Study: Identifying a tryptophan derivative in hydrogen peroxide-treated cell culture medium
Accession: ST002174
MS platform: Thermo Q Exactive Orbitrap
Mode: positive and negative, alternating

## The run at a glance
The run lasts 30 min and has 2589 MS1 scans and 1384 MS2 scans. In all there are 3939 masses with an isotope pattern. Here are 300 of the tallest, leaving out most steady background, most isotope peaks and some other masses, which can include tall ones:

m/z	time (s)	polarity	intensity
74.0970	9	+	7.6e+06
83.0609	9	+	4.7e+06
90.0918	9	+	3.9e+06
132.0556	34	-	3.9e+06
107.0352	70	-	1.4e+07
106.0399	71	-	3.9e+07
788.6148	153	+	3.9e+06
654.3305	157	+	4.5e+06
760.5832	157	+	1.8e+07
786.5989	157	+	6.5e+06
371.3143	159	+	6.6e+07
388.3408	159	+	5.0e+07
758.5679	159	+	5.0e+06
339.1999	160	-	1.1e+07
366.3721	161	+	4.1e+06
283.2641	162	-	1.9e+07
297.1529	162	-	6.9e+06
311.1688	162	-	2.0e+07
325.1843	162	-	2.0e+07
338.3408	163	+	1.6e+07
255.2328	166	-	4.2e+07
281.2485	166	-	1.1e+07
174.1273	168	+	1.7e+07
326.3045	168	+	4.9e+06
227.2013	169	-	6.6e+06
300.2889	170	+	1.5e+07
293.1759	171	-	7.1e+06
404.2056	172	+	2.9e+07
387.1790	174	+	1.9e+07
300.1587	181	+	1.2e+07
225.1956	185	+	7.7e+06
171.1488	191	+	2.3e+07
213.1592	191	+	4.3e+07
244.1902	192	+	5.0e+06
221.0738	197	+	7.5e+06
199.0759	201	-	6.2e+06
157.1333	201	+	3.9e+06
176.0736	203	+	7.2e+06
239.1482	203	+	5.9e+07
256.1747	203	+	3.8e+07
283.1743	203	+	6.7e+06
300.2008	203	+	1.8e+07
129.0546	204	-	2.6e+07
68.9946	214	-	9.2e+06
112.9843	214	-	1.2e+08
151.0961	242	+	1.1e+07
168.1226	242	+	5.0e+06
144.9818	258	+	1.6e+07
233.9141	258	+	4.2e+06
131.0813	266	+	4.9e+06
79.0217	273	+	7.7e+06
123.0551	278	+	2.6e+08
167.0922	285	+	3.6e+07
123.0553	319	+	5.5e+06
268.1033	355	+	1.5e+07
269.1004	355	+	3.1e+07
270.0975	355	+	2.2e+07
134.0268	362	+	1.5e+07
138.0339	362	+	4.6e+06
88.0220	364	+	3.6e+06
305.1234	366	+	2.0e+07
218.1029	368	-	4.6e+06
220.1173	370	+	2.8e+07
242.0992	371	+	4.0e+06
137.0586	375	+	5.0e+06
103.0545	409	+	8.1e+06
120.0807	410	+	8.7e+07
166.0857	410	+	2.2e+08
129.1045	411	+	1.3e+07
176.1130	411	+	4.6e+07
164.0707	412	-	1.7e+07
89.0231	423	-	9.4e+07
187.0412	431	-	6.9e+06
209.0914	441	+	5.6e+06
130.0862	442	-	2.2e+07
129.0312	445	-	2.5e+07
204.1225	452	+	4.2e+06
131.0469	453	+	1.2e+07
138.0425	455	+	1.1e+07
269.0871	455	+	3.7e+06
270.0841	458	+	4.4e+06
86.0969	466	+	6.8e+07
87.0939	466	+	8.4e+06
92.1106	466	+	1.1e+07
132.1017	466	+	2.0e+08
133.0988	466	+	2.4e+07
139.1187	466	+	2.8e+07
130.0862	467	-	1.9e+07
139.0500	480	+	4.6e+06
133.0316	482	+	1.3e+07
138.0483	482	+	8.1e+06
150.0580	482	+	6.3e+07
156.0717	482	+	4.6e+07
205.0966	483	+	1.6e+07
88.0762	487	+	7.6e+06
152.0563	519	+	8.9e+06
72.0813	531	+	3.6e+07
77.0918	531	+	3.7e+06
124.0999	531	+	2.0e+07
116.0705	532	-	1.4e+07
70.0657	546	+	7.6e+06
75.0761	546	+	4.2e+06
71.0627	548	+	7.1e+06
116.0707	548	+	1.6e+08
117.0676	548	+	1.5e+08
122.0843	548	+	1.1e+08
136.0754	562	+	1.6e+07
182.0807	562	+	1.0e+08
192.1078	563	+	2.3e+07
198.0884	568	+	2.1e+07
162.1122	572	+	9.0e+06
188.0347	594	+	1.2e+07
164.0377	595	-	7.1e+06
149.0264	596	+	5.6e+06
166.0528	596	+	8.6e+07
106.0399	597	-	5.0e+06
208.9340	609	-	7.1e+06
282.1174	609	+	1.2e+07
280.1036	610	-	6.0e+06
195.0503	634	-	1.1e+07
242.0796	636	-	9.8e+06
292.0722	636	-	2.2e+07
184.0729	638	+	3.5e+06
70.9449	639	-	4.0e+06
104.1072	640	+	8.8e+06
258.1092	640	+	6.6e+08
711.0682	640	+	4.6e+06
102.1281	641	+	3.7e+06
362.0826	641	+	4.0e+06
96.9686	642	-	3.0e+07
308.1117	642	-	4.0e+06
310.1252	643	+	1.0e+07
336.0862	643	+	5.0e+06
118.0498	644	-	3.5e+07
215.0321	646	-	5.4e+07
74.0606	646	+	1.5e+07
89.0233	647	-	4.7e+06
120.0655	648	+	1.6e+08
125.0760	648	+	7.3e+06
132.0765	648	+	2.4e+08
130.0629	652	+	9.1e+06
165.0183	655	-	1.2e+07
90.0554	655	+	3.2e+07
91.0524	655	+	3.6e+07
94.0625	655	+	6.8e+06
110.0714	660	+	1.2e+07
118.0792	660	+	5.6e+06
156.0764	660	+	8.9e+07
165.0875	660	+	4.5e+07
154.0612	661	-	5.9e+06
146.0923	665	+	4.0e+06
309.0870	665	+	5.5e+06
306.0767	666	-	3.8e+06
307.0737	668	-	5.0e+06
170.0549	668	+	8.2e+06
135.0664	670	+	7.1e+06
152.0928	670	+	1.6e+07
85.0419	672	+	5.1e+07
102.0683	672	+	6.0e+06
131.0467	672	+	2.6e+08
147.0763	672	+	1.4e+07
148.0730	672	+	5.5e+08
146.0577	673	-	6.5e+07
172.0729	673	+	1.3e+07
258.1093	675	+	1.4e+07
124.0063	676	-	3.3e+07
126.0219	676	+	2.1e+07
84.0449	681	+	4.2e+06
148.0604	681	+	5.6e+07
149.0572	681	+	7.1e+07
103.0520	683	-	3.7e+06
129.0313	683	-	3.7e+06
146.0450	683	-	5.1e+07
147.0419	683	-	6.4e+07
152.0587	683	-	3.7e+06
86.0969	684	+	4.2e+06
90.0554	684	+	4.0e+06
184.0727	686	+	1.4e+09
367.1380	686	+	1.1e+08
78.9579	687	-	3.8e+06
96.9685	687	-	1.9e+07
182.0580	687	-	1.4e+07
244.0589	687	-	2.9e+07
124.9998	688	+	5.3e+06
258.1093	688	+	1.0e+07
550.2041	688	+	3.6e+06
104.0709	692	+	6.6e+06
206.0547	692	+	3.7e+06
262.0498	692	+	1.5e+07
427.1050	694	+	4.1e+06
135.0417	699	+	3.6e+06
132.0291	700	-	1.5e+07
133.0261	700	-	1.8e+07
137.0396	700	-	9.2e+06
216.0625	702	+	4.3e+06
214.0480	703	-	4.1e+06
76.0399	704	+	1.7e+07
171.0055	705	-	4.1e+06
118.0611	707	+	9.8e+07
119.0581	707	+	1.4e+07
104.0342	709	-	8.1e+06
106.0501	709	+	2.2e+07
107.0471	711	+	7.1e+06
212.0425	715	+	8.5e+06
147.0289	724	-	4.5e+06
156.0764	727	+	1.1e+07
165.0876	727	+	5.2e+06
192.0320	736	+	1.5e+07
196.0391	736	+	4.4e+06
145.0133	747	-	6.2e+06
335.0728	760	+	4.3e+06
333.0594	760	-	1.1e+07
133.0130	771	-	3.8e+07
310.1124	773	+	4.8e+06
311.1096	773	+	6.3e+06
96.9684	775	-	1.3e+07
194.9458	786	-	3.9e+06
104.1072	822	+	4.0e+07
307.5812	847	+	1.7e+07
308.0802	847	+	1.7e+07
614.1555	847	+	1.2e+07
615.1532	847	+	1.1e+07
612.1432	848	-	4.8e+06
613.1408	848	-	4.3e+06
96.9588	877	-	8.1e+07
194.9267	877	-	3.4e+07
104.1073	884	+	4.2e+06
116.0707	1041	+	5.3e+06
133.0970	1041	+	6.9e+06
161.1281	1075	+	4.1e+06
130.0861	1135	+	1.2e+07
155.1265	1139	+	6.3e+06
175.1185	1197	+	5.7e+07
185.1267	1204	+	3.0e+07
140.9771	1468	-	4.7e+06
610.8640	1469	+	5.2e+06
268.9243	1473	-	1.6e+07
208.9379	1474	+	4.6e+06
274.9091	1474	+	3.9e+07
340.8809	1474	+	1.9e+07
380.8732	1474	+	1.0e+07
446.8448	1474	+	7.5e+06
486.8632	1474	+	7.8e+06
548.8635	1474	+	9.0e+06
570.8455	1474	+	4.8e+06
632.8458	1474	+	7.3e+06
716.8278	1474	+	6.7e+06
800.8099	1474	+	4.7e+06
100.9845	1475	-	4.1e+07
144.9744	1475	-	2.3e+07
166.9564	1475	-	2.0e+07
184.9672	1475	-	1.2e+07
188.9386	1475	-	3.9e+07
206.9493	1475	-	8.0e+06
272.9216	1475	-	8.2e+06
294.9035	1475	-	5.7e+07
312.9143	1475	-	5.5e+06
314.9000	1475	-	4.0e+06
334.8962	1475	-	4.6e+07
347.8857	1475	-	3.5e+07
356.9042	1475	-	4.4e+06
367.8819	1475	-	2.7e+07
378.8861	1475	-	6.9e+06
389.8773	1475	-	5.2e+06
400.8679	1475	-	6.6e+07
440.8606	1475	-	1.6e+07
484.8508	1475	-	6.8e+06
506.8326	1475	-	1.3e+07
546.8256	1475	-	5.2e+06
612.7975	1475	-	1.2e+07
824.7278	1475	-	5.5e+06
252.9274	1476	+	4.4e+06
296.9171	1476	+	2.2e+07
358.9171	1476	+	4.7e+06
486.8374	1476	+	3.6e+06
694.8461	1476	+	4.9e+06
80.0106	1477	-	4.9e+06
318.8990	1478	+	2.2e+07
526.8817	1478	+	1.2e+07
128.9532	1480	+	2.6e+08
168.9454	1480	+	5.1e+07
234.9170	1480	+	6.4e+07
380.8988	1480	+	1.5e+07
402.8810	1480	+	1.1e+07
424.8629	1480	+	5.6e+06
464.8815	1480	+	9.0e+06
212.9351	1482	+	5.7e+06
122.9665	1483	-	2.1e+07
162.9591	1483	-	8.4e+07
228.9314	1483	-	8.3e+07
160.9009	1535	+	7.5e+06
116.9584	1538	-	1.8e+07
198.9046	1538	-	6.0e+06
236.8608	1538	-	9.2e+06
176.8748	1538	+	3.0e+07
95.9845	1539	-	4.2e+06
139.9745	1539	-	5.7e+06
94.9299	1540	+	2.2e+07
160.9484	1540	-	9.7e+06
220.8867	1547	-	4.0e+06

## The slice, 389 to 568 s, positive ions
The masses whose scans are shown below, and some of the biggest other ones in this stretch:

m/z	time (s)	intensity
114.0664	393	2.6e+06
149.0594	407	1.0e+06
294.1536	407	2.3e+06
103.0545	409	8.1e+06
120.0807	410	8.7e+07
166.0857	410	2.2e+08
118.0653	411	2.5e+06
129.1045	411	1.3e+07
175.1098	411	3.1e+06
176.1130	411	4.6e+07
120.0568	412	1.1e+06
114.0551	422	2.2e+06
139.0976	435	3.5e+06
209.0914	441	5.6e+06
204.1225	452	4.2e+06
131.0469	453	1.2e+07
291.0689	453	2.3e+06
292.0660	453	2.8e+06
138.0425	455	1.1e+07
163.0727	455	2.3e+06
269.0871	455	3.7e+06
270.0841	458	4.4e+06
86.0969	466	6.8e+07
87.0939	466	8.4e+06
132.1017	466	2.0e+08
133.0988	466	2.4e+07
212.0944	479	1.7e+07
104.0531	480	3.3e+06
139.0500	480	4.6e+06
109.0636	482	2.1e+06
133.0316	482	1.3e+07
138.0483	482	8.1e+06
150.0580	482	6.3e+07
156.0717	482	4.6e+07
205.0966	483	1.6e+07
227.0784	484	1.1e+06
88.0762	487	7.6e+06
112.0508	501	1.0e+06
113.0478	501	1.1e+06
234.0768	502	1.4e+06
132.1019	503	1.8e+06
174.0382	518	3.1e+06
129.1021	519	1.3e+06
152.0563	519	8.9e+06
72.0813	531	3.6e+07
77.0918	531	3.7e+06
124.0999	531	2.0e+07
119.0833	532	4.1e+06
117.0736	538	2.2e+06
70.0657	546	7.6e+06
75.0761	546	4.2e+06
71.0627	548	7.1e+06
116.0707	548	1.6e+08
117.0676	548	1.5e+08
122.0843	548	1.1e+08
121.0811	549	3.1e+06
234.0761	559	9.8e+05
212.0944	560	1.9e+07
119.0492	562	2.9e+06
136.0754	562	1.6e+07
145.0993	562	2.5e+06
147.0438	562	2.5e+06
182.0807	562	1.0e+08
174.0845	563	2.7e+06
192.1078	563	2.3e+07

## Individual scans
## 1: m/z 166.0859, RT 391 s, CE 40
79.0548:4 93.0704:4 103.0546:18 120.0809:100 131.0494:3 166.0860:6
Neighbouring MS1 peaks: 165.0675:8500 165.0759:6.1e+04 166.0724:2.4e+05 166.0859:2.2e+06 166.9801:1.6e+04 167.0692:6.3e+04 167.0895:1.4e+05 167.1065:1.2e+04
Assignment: Level 2: Phenylalanine | C9H11NO2 | [M+H]+ | NC(Cc1ccccc1)C(=O)O. Belongs to Carboxylic acids and derivatives.
Peak assignments: 79.0548: C6H7+ loss of C3H5NO2; 93.0704: C7H9+ loss of C2H3NO2; 103.0546: C8H7+ loss of CH5NO2; 120.0809: C8H10N+ loss of CH2O2; 131.0494: C9H7O+ loss of H2O + NH3; 166.0860: C9H12NO2+ (precursor)

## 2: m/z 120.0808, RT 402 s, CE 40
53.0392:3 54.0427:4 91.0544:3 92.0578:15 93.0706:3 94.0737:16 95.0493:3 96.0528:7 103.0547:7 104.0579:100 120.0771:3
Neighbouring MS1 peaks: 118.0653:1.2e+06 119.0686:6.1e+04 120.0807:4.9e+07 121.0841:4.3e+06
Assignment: Appears at about the same time as scan 1, which has this ion among its fragments, so it may be a piece formed before the scan. Going by this scan only: Ion formula C8H10N+; adduct and structure open. Possibly formed in the source. Much of the strong signal is not assigned to this ion.

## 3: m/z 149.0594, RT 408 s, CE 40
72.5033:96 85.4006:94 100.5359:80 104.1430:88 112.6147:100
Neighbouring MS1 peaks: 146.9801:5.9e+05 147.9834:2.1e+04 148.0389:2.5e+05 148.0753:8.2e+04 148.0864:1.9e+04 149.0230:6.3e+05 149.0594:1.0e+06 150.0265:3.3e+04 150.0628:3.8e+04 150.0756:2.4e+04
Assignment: Best ion formula, uncertain: C9H9O2+. This ion alone may not settle the call. Much of the strong signal is not assigned to this ion.

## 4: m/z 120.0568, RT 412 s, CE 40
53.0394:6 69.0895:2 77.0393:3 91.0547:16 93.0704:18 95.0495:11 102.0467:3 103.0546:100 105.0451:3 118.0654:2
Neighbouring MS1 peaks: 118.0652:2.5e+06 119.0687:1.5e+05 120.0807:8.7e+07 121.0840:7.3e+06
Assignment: No formula scored well. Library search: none. The spectrum may be mixed.

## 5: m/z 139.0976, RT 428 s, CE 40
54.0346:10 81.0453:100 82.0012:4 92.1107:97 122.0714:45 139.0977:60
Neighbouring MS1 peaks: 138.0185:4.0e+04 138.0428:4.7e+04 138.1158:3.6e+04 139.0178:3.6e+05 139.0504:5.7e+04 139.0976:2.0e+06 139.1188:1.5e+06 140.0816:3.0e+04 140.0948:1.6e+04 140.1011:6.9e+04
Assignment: Ion formula C6H11N4+; adduct and structure open. (p = 1.00). Likely class: Diazines.
Peak assignments: 54.0346: C3H4N+ loss of C3H7N3; 81.0453: C4H5N2+ loss of C2H6N2; 122.0714: C6H8N3+ loss of NH3; 139.0977: C6H11N4+ (precursor)

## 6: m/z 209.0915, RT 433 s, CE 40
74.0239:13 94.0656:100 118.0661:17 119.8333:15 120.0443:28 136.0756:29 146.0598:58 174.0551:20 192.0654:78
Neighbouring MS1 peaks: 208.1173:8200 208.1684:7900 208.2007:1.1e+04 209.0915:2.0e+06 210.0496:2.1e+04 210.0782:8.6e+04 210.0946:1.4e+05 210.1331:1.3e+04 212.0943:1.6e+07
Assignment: Putatively Kynurenine (C10H12N2O3, [M+H]+): Nc1ccccc1C(=O)CC(N)C(=O)O. (Organooxygen compounds).
Peak assignments: 74.0239: C2H4NO2+; 94.0656: C6H8N+ from *c1ccccc1N; 118.0661: C8H8N+ loss of C2H5NO3; 120.0443: C7H6NO+ from *C(=O)c1ccccc1N; 136.0756: C8H10NO+ from *CC(=O)c1ccccc1N; 146.0598: C9H8NO+ loss of CH5NO2; 174.0551: C10H8NO2+ loss of H2O + NH3; 192.0654: C10H10NO3+ loss of NH3

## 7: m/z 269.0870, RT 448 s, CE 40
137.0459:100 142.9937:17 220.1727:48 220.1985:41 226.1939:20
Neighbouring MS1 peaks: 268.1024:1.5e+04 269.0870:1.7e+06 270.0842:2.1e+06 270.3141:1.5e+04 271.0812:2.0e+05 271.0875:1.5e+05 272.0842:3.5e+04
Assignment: Neutral losses: C5H8O4 to 137.0459. No formula scored well. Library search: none.

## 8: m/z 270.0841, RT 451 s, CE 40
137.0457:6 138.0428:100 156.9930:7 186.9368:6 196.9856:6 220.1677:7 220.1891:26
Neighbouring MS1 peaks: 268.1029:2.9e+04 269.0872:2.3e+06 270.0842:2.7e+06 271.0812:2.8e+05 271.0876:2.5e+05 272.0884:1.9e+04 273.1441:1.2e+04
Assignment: Neutral losses: C5H8O4 to 138.0428. No formula scored well. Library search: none.

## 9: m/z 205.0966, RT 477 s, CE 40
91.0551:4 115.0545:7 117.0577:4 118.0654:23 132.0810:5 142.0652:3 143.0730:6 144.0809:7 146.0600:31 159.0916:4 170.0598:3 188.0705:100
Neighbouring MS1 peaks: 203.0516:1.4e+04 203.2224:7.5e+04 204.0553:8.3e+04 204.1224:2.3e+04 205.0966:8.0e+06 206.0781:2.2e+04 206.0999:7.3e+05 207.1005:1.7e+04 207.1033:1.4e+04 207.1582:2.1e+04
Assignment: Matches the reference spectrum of Tryptophan. Formula C11H12N2O2, ion [M+H]+, structure NC(Cc1c[nH]c2ccccc12)C(=O)O. Isomers are not excluded. Class: Organoheterocyclic compounds > Indoles and derivatives.
Peak assignments: 91.0551: C7H7+; 115.0545: C9H7+ loss of C2H6N2O2; 118.0654: C8H8N+ from *c1c[nH]c2ccccc12; 132.0810: C9H10N+ from *Cc1c[nH]c2ccccc12; 142.0652: C10H8N+ loss of CH5NO2; 144.0809: C10H10N+ loss of CH3NO2; 146.0600: C9H8NO+ loss of C2H5NO; 159.0916: C10H11N2+ tryptophan immonium; 170.0598: C11H8NO+ loss of H2O + NH3; 188.0705: C11H10NO2+ loss of NH3

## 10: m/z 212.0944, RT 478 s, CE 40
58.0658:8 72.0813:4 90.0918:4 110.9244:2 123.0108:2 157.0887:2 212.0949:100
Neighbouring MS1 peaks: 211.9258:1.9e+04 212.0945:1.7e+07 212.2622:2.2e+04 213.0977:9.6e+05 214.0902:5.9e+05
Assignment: Ion formula C7H18NO4S+; adduct and structure open. (p = 1.00).
Peak assignments: 58.0658: C3H8N+; 72.0813: C4H10N+; 90.0918: C4H12NO+; 123.0108: C3H7O3S+ loss of C4H11NO; 212.0949: C7H18NO4S+ (precursor)

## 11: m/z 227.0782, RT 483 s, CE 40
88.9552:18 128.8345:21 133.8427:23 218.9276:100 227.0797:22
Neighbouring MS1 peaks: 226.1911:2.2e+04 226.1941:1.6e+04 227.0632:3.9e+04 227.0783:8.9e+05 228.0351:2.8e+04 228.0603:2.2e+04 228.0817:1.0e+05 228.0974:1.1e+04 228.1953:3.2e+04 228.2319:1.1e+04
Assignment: Appears at about the same time as scan 9, and together they fit one molecule, C11H12N2O2, as [M+H]+ there and [M+Na]+ here. That would make the ion C11H12N2NaO2+.

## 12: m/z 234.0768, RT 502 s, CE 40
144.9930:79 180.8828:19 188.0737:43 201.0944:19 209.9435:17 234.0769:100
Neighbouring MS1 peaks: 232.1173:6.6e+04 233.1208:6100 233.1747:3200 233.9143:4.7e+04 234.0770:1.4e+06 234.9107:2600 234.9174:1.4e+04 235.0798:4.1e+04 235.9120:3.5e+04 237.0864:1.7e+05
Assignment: Best ion formula, uncertain: C7H17NNaO4S+.

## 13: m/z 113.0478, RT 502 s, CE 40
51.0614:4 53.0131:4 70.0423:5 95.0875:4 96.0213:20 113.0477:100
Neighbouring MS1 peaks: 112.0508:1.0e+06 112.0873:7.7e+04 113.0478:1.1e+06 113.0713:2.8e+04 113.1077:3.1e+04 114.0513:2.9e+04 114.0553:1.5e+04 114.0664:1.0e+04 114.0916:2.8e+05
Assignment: Neutral losses: NH3 to 96.0213, HNCO to 70.0423. No formula scored well. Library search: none.

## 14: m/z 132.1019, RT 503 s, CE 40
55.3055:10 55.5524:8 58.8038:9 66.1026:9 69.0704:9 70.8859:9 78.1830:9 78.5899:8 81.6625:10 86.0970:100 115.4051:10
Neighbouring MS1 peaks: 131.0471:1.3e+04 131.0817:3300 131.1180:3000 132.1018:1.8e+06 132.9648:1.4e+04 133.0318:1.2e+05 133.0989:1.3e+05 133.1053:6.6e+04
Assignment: Likely formula C6H13NO2 ([M+H]+, ion C6H14NO2+). (p = 0.72). Likely class: Carboxylic acids and derivatives.
Ranked candidates for C6H13NO2 [M+H]+: 0.32 Leucine, CC(C)CC(N)C(=O)O; 0.06 Isoleucine, CCC(C)C(N)C(=O)O; 0.03 Norleucine, CCCCC(N)C(=O)O; 0.59 something else
Peak assignments: 69.0704: C5H9+ loss of CH5NO2; 86.0970: C5H12N+ loss of CH2O2

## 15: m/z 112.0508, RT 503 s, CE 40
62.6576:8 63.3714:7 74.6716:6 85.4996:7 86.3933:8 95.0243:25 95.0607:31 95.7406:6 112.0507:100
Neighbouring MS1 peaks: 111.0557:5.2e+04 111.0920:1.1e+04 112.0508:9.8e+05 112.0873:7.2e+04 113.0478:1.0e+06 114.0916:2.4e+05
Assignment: Ion formula C4H6N3O+; adduct and structure open.

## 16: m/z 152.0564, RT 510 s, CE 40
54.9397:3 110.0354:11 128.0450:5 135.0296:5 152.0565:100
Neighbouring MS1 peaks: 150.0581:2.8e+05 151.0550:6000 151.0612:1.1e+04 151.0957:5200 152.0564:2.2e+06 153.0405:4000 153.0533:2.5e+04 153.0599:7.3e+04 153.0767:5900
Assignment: Ion formula C5H6N5O+; adduct and structure open. (p = 1.00).
Peak assignments: 110.0354: C4H4N3O+ loss of CH2N2; 135.0296: C5H3N4O+ loss of NH3; 152.0565: C5H6N5O+ (precursor)

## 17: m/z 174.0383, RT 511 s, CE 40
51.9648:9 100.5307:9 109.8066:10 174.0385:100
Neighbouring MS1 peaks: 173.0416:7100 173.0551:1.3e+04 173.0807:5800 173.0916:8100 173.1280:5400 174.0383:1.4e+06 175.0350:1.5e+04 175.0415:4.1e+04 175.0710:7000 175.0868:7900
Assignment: Ion formula C5H5N5NaO+; adduct and structure open. This ion alone may not settle the call.

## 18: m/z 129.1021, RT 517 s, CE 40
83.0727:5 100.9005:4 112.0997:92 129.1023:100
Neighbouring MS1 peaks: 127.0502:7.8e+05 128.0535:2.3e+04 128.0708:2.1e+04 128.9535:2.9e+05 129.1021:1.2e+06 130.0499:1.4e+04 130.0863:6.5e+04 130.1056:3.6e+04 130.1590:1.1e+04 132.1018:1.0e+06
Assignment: Ion formula C6H13N2O+; adduct and structure open. (p = 0.95)

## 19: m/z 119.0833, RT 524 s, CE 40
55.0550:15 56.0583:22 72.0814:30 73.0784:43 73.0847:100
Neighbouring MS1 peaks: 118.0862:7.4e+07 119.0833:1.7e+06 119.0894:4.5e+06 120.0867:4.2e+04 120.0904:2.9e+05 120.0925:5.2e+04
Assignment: Neutral losses: CH2O2 to 73.0784. No formula scored well. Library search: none. The spectrum may be mixed.

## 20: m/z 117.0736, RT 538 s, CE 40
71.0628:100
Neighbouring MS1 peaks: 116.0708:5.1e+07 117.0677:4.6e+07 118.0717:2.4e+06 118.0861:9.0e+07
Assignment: Ion formula C5H10NO2+; adduct and structure open. The selected precursor is its M+1 isotope peak. The spectrum may be mixed.

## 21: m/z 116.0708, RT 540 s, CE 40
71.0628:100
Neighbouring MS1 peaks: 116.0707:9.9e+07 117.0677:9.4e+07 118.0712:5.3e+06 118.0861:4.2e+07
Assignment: Ion formula C5H10NO2+; adduct and structure open. A better scan would help confirm this. Much of the strong signal is not assigned to this ion.

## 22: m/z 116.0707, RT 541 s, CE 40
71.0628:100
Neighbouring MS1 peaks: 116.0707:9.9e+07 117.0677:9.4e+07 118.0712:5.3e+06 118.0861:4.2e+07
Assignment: Ion formula C5H10NO2+; adduct and structure open. A better scan would help confirm this. Much of the strong signal is not assigned to this ion.

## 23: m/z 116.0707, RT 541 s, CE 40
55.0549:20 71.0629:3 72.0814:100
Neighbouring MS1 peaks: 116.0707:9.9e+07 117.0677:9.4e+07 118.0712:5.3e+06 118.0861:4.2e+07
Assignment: Ion formula C5H10NO2+; adduct and structure open. (p = 1.00).
Peak assignments: 55.0549: C4H7+ loss of CH3NO2; 72.0814: C4H10N+ loss of CO2

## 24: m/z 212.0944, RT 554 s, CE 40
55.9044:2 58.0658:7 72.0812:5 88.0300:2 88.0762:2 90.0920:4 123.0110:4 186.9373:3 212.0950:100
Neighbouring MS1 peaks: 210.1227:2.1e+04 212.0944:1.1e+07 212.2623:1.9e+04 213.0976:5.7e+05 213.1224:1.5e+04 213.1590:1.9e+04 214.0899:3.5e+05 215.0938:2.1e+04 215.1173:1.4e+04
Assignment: Best ion formula, uncertain: C7H18NO4S+. (p = 0.76). Likely class: Organic sulfonic acids and derivatives.
Ranked candidates for C7H17NO4S [M+H]+: 0.27 C[N+](C)(CCO)CCCS(=O)(=O)[O-]; 0.03 CCN(CCO)CCCS(=O)(=O)O (in silico); 0.70 something else
Peak assignments: 58.0658: C3H8N+; 72.0812: C4H10N+; 88.0300: C7H4+•; 88.0762: C4H10NO+; 90.0920: C4H12NO+; 123.0110: C3H7O3S+ loss of C4H11NO; 212.0950: C7H18NO4S+ (precursor)

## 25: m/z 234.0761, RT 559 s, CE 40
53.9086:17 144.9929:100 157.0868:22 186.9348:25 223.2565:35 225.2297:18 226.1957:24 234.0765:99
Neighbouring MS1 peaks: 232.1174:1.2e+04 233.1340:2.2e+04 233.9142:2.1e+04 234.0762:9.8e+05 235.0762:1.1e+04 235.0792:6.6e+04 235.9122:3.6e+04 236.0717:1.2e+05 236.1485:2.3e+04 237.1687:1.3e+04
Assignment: Best ion formula, uncertain: C7H17NNaO4S+. A better scan would help confirm this.

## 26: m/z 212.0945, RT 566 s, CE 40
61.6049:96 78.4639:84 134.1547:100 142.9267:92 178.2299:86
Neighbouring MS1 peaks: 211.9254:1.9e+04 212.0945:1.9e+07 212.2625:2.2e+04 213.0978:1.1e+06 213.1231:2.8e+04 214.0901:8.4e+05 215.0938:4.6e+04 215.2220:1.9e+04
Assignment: Best ion formula, uncertain: C7H18NO4S+. A better scan would help confirm this. Much of the strong signal is not assigned to this ion.

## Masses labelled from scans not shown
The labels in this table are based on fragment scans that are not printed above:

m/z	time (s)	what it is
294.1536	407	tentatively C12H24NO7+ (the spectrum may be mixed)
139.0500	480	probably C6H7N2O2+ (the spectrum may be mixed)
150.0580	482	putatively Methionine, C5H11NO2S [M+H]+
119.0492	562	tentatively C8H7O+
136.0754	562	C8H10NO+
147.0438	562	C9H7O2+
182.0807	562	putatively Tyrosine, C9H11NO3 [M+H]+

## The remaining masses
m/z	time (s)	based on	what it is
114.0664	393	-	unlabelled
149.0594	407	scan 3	tentatively C9H9O2+ (the spectrum may be mixed)
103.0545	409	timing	probably an in-source fragment of the molecule that gives 166.0857 (putatively Phenylalanine)
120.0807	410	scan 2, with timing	C8H10N+, probably an in-source fragment of the molecule that gives 166.0857 (putatively Phenylalanine)
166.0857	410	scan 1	putatively Phenylalanine, C9H11NO2 [M+H]+
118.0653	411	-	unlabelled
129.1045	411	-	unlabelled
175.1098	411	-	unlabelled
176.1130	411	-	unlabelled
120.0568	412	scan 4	unlabelled
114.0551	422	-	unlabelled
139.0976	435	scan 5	C6H11N4+
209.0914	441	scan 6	putatively Kynurenine, C10H12N2O3 [M+H]+
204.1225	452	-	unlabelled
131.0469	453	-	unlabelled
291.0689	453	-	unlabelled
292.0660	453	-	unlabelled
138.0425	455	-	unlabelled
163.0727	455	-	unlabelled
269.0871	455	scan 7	unlabelled
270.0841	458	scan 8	unlabelled
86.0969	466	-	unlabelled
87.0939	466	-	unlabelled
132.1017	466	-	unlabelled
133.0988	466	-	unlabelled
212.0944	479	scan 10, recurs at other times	C7H18NO4S+ (perhaps background, or a peak's tail)
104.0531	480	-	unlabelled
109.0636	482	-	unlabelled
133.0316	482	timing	probably [M+H-NH3]+ of the molecule that gives 150.0580 (putatively Methionine)
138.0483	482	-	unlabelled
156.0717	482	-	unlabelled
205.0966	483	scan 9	putatively Tryptophan, C11H12N2O2 [M+H]+
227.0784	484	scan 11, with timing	probably [M+Na]+ of the molecule that gives 205.0966 (putatively Tryptophan)
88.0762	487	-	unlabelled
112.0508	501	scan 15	probably C4H6N3O+
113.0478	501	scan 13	unlabelled
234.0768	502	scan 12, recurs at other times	tentatively C7H17NNaO4S+ (perhaps background, or a peak's tail)
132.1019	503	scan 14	probably C6H13NO2 [M+H]+
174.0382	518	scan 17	probably C5H5N5NaO+
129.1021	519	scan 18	C6H13N2O+
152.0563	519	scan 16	C5H6N5O+
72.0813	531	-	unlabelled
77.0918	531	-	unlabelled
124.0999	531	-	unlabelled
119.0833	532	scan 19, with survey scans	probably an isotope peak of 118.0862
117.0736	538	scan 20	perhaps an isotope peak of C5H10NO2+
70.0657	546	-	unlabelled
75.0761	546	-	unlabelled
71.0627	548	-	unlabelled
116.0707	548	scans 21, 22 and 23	probably C5H10NO2+ (the spectrum may be mixed)
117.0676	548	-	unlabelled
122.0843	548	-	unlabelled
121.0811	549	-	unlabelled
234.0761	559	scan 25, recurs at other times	tentatively C7H17NNaO4S+ (perhaps background, or a peak's tail)
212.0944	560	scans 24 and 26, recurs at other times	tentatively C7H18NO4S+ (perhaps background, or a peak's tail)
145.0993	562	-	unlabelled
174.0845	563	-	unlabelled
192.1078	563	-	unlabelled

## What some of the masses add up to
- At 410 s, 3 masses probably come from one molecule, putatively Phenylalanine (C9H11NO2): 166.0857 [M+H]+, 103.0545 fragment and 120.0807 fragment.
- At 482 s, 2 masses probably come from one molecule, putatively Methionine (C5H11NO2S): 150.0580 [M+H]+ and 133.0316 [M+H-NH3]+.
- At 483 s, 2 masses probably come from one molecule, putatively Tryptophan (C11H12N2O2): 205.0966 [M+H]+ and 227.0784 [M+Na]+.